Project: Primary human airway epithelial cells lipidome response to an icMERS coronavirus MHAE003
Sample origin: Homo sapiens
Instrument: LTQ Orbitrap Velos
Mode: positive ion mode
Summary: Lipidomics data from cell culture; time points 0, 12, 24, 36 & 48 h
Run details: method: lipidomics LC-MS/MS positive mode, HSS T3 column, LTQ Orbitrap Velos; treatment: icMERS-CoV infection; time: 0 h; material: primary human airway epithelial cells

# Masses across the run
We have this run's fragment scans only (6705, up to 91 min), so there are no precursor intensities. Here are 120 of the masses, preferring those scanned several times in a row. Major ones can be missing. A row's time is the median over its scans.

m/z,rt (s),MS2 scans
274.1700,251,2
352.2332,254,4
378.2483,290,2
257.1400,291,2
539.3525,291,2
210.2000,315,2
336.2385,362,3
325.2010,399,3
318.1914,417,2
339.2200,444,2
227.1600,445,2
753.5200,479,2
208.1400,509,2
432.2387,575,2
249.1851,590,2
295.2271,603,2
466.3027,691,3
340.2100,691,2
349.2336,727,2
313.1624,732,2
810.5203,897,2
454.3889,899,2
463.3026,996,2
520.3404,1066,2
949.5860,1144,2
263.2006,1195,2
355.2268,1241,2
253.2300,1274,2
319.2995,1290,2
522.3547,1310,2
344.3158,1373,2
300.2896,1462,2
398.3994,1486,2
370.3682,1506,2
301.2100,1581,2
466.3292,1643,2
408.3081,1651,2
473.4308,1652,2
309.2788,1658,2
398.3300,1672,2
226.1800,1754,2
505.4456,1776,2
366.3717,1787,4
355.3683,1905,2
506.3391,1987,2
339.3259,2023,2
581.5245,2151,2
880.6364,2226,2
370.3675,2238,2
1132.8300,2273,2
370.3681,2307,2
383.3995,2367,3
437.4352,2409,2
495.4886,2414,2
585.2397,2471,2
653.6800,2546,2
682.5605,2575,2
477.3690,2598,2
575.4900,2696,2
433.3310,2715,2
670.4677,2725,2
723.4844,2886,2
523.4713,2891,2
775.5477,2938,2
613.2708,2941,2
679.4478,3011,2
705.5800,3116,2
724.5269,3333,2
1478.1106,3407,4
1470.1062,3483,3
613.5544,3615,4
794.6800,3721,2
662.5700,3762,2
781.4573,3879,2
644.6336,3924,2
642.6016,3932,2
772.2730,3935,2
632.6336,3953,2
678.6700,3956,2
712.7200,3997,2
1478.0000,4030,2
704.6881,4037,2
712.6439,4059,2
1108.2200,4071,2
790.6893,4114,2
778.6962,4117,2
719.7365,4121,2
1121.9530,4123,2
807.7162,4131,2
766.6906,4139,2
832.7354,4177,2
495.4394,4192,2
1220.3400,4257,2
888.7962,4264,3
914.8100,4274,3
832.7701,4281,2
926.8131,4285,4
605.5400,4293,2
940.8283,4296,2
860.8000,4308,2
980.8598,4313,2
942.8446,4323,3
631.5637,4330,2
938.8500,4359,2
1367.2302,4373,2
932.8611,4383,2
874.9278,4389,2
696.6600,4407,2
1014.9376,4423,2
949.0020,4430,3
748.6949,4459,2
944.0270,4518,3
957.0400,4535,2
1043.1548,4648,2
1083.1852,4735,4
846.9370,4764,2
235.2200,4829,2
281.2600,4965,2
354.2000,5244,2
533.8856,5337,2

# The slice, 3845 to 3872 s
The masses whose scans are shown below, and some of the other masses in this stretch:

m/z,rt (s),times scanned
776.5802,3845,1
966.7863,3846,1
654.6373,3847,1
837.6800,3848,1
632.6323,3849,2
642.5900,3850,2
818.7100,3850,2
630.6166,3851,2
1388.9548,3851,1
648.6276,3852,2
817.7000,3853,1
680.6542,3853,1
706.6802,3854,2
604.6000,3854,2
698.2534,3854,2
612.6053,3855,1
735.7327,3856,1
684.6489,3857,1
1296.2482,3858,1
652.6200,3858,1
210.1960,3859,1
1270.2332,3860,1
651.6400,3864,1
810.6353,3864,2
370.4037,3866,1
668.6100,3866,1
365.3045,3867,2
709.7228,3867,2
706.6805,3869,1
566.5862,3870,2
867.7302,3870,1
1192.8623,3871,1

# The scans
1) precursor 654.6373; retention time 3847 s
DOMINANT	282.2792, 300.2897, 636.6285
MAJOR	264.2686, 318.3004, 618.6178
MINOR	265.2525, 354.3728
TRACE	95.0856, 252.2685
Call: Probably Cer 41:0;O3, C41H83NO4, as [M+H]+. Confidence 0.78.
Peak assignments:
- 95.0856: C7H11+
- 252.2685: C17H34N+
- 264.2686: C18H34N+
- 265.2525: C18H33O+
- 282.2792: C18H36NO+
- 300.2897: C18H38NO2+
- 318.3004: C18H40NO3+
- 354.3728: C23H48NO+
- 618.6178: C41H80NO2+ (loss of 2 H2O)
- 636.6285: C41H82NO3+ (loss of H2O)

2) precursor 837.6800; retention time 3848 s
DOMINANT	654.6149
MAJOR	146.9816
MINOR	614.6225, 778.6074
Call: C47H95N2NaO6P+; most likely C47H95N2O6P as [M+Na]+. No structure assigned. Confidence 0.95. Likely class: Sphingolipids.
Peak assignments:
- 146.9816: C2H5NaO4P+
- 778.6074: C44H86NNaO6P+ (loss of C3H9N)

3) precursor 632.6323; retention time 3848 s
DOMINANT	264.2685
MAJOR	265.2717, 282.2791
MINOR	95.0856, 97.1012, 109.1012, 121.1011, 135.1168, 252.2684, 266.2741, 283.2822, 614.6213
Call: Fragments are those of a ceramide. Mass fits Cer 18:1;O2/24:0, C42H83NO3, as [M+H-H2O]+.
Peak assignments:
- 95.0856: C7H11+
- 97.1012: C7H13+
- 109.1012: C8H13+
- 121.1011: C9H13+
- 135.1168: C10H15+
- 252.2684: C17H34N+
- 264.2685: C18H34N+
- 282.2791: C18H36NO+
- 614.6213: C42H80NO+ (loss of H2O)

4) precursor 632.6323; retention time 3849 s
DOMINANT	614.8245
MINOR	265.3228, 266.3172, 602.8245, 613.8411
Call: The ion is C42H82NO2+. A better scan would help confirm this. Some main peaks are unassigned, so the spectrum may be mixed.

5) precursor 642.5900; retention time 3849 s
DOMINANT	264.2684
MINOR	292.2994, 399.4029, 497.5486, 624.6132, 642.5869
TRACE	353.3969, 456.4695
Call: Tentative composition C39H78NO5+. What was isolated is the M+2 isotope of that ion. Confidence 0.62.

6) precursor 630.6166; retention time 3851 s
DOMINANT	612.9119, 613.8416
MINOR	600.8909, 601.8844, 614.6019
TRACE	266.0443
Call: The ion is C42H80NO2+. A better scan would help confirm this. Some main peaks are unassigned, so the spectrum may be mixed.

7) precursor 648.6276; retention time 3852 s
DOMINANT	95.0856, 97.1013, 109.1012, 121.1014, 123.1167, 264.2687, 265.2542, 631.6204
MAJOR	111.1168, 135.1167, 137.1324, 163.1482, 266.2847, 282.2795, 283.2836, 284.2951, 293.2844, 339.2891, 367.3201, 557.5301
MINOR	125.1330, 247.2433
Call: Fragments are those of a ceramide. Mass fits Cer 18:1;O2/24:1, C42H81NO3, as [M+H]+.
Peak assignments:
- 95.0856: C7H11+
- 97.1013: C7H13+
- 109.1012: C8H13+
- 111.1168: C8H15+
- 121.1014: C9H13+
- 123.1167: C9H15+
- 125.1330: C9H17+
- 135.1167: C10H15+
- 137.1324: C10H17+
- 163.1482: C12H19+
- 247.2433: C18H31+
- 264.2687: C18H34N+
- 265.2542: C18H33O+
- 266.2847: C18H36N+
- 282.2795: C18H36NO+
- 284.2951: C18H38NO+
- 293.2844: C20H37O+
- 339.2891: C21H39O3+
- 367.3201: C23H43O3+

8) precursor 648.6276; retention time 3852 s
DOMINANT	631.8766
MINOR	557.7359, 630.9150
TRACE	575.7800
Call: The ion is C42H82NO3+. A better scan would help confirm this. Some main peaks are unassigned, so the spectrum may be mixed.

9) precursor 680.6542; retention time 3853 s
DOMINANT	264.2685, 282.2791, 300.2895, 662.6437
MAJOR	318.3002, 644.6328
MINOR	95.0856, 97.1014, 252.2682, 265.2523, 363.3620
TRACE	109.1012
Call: A weak lead: Cer 43:1;O3, C43H85NO4, [M+H]+. Confidence 0.53.
Peak assignments:
- 95.0856: C7H11+
- 97.1014: C7H13+
- 109.1012: C8H13+
- 252.2682: C17H34N+
- 264.2685: C18H34N+
- 265.2523: C18H33O+
- 282.2791: C18H36NO+
- 300.2895: C18H38NO2+
- 318.3002: C18H40NO3+
- 363.3620: C25H47O+
- 644.6328: C43H82NO2+ (loss of 2 H2O)
- 662.6437: C43H84NO3+ (loss of H2O)

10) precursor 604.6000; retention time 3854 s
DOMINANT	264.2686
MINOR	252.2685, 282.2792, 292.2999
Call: Level 3: Cer 18:1;O2/22:0 | C40H79NO3 | [M+H-H2O]+.
Peak assignments:
- 252.2685: C17H34N+
- 264.2686: C18H34N+
- 282.2792: C18H36NO+
- 292.2999: C20H38N+

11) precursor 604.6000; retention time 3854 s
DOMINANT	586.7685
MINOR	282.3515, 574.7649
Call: The ion is C40H78NO2+. A better scan would help confirm this. Some main peaks are unassigned, so the spectrum may be mixed.

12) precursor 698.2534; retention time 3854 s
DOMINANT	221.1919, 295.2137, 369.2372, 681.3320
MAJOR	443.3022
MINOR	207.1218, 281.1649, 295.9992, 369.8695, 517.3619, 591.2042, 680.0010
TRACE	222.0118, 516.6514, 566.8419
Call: Likely siloxane background ion. A better scan would help confirm this. Confidence 0.93.

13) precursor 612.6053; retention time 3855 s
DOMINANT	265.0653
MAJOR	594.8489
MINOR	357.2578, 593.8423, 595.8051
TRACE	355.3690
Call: The ion is C42H78NO+. Another ion of the same compound would help confirm this.

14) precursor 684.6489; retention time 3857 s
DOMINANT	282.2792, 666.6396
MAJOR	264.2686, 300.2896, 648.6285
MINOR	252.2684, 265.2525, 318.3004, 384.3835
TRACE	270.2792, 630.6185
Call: C42H86NO5+; most likely C42H85NO5 as [M+H]+. No structure assigned. Confidence 0.99.
Peak assignments:
- 252.2684: C17H34N+
- 264.2686: C18H34N+
- 265.2525: C18H33O+
- 270.2792: C17H36NO+
- 282.2792: C18H36NO+
- 300.2896: C18H38NO2+
- 318.3004: C18H40NO3+
- 384.3835: C24H50NO2+
- 630.6185: C42H80NO2+ (loss of 3 H2O)
- 648.6285: C42H82NO3+ (loss of 2 H2O)
- 666.6396: C42H84NO4+ (loss of H2O)

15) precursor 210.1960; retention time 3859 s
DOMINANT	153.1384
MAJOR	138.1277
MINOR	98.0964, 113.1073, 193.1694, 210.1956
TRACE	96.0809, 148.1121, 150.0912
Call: C12H24N3+; most likely C12H23N3 as [M+H]+. No structure assigned. Confidence 0.85.
Peak assignments:
- 96.0809: C6H10N+
- 98.0964: C6H12N+
- 113.1073: C6H13N2+ (loss of C6H11N)
- 138.1277: C9H16N+ (loss of C3H8N2)
- 153.1384: C9H17N2+ (loss of C3H7N)
- 193.1694: C12H21N2+ (loss of NH3)
- 210.1956: precursor

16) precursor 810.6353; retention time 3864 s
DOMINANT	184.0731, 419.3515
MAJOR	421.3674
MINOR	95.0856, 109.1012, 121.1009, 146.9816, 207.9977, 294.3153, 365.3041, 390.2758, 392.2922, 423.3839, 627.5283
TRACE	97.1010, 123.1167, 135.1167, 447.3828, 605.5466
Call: C47H89NO7P+; most likely C47H88NO7P as [M+H]+. No structure assigned. Confidence 0.95. Likely class: Glycerophospholipids.
Peak assignments:
- 95.0856: C7H11+
- 97.1010: C7H13+
- 109.1012: C8H13+
- 121.1009: C9H13+
- 123.1167: C9H15+
- 135.1167: C10H15+
- 184.0731: C5H15NO4P+
- 294.3153: C20H40N+
- 365.3041: C23H41O3+
- 390.2758: C20H41NO4P+
- 419.3515: C27H47O3+
- 421.3674: C27H49O3+
- 423.3839: C27H51O3+
- 447.3828: C29H51O3+

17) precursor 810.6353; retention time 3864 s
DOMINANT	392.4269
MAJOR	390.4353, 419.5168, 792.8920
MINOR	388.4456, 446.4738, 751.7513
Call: Tentative composition C47H89NO7P+. Some main peaks are unassigned, so the spectrum may be mixed.

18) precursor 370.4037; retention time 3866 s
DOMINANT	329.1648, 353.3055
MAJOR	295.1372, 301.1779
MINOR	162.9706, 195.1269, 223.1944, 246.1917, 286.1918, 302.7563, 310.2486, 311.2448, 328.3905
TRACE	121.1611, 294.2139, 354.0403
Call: The ion is C24H52NO+. A better scan would help confirm this. Some main peaks are unassigned, so the spectrum may be mixed.

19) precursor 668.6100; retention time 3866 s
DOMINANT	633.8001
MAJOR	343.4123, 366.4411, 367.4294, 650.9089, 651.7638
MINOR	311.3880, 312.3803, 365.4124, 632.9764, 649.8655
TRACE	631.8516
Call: Tentative composition C41H80NO5+. What was isolated is the M+2 isotope of that ion.

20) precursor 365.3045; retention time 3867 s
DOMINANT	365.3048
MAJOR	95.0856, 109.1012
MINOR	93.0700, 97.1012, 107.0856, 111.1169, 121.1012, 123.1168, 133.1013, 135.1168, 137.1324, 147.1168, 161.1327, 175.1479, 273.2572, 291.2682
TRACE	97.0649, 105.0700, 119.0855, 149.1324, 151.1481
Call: A weak lead: MG 20:2, C23H42O4, [M+H-H2O]+. Confidence 0.50.
Peak assignments:
- 93.0700: C7H9+
- 95.0856: C7H11+
- 97.0649: C6H9O+
- 97.1012: C7H13+
- 105.0700: C8H9+
- 107.0856: C8H11+
- 109.1012: C8H13+
- 111.1169: C8H15+
- 119.0855: C9H11+
- 121.1012: C9H13+
- 123.1168: C9H15+
- 133.1013: C10H13+
- 135.1168: C10H15+
- 137.1324: C10H17+
- 147.1168: C11H15+
- 149.1324: C11H17+
- 151.1481: C11H19+
- 161.1327: C12H17+
- 175.1479: C13H19+
- 273.2572: C20H33+ (loss of C3H8O3)
- 291.2682: C20H35O+ (loss of C3H6O2)
- 365.3048: precursor

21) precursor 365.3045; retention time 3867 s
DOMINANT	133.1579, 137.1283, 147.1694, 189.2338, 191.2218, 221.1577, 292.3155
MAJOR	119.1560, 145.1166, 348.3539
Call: Tentative composition C23H41O3+. A better scan would help confirm this. Some main peaks are unassigned, so the spectrum may be mixed.

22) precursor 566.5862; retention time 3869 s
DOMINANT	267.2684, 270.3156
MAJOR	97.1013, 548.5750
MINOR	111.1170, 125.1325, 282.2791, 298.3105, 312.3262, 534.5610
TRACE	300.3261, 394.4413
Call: C37H76NO2+; most likely C37H75NO2 as [M+H]+. No structure assigned. Confidence 0.80.
Peak assignments:
- 97.1013: C7H13+
- 111.1170: C8H15+
- 125.1325: C9H17+
- 267.2684: C18H35O+
- 270.3156: C18H40N+
- 282.2791: C18H36NO+
- 298.3105: C19H40NO+
- 300.3261: C19H42NO+
- 312.3262: C20H42NO+
- 394.4413: C27H56N+
- 534.5610: C36H72NO+ (loss of CH4O)
- 548.5750: C37H74NO+ (loss of H2O)

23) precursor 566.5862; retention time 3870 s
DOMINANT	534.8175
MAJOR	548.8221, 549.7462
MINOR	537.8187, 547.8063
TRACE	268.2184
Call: The ion is C37H76NO2+. A better scan would help confirm this.

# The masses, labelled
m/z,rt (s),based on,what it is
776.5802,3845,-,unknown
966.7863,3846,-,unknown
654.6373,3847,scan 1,"likely Cer 41:0;O3, C41H83NO4 [M+H]+"
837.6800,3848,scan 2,probably C47H95N2O6P [M+Na]+
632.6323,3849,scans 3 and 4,"Cer 18:1;O2/24:0, C42H83NO3 [M+H-H2O]+"
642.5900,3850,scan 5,perhaps an isotope peak of C39H78NO5+
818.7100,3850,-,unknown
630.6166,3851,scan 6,probably C42H80NO2+ (the spectrum may be mixed)
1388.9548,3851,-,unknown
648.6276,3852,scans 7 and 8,"Cer 18:1;O2/24:1, C42H81NO3 [M+H]+"
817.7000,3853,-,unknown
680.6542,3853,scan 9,"tentatively Cer 43:1;O3, C43H85NO4 [M+H]+"
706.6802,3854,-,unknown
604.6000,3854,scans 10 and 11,"Cer 18:1;O2/22:0, C40H79NO3 [M+H-H2O]+"
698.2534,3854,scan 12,probably a siloxane background ion
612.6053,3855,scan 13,probably C42H78NO+
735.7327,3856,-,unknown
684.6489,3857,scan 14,probably C42H85NO5 [M+H]+
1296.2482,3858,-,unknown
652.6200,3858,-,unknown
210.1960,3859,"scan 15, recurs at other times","probably C12H23N3 [M+H]+ (perhaps background, or a peak's tail)"
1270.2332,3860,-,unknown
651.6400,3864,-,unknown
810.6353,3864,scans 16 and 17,probably C47H88NO7P [M+H]+
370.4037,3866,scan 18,probably C24H52NO+ (the spectrum may be mixed)
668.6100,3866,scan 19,perhaps an isotope peak of C41H80NO5+
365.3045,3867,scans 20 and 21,"tentatively MG 20:2, C23H42O4 [M+H-H2O]+"
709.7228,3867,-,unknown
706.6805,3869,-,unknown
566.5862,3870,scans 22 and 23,probably C37H75NO2 [M+H]+
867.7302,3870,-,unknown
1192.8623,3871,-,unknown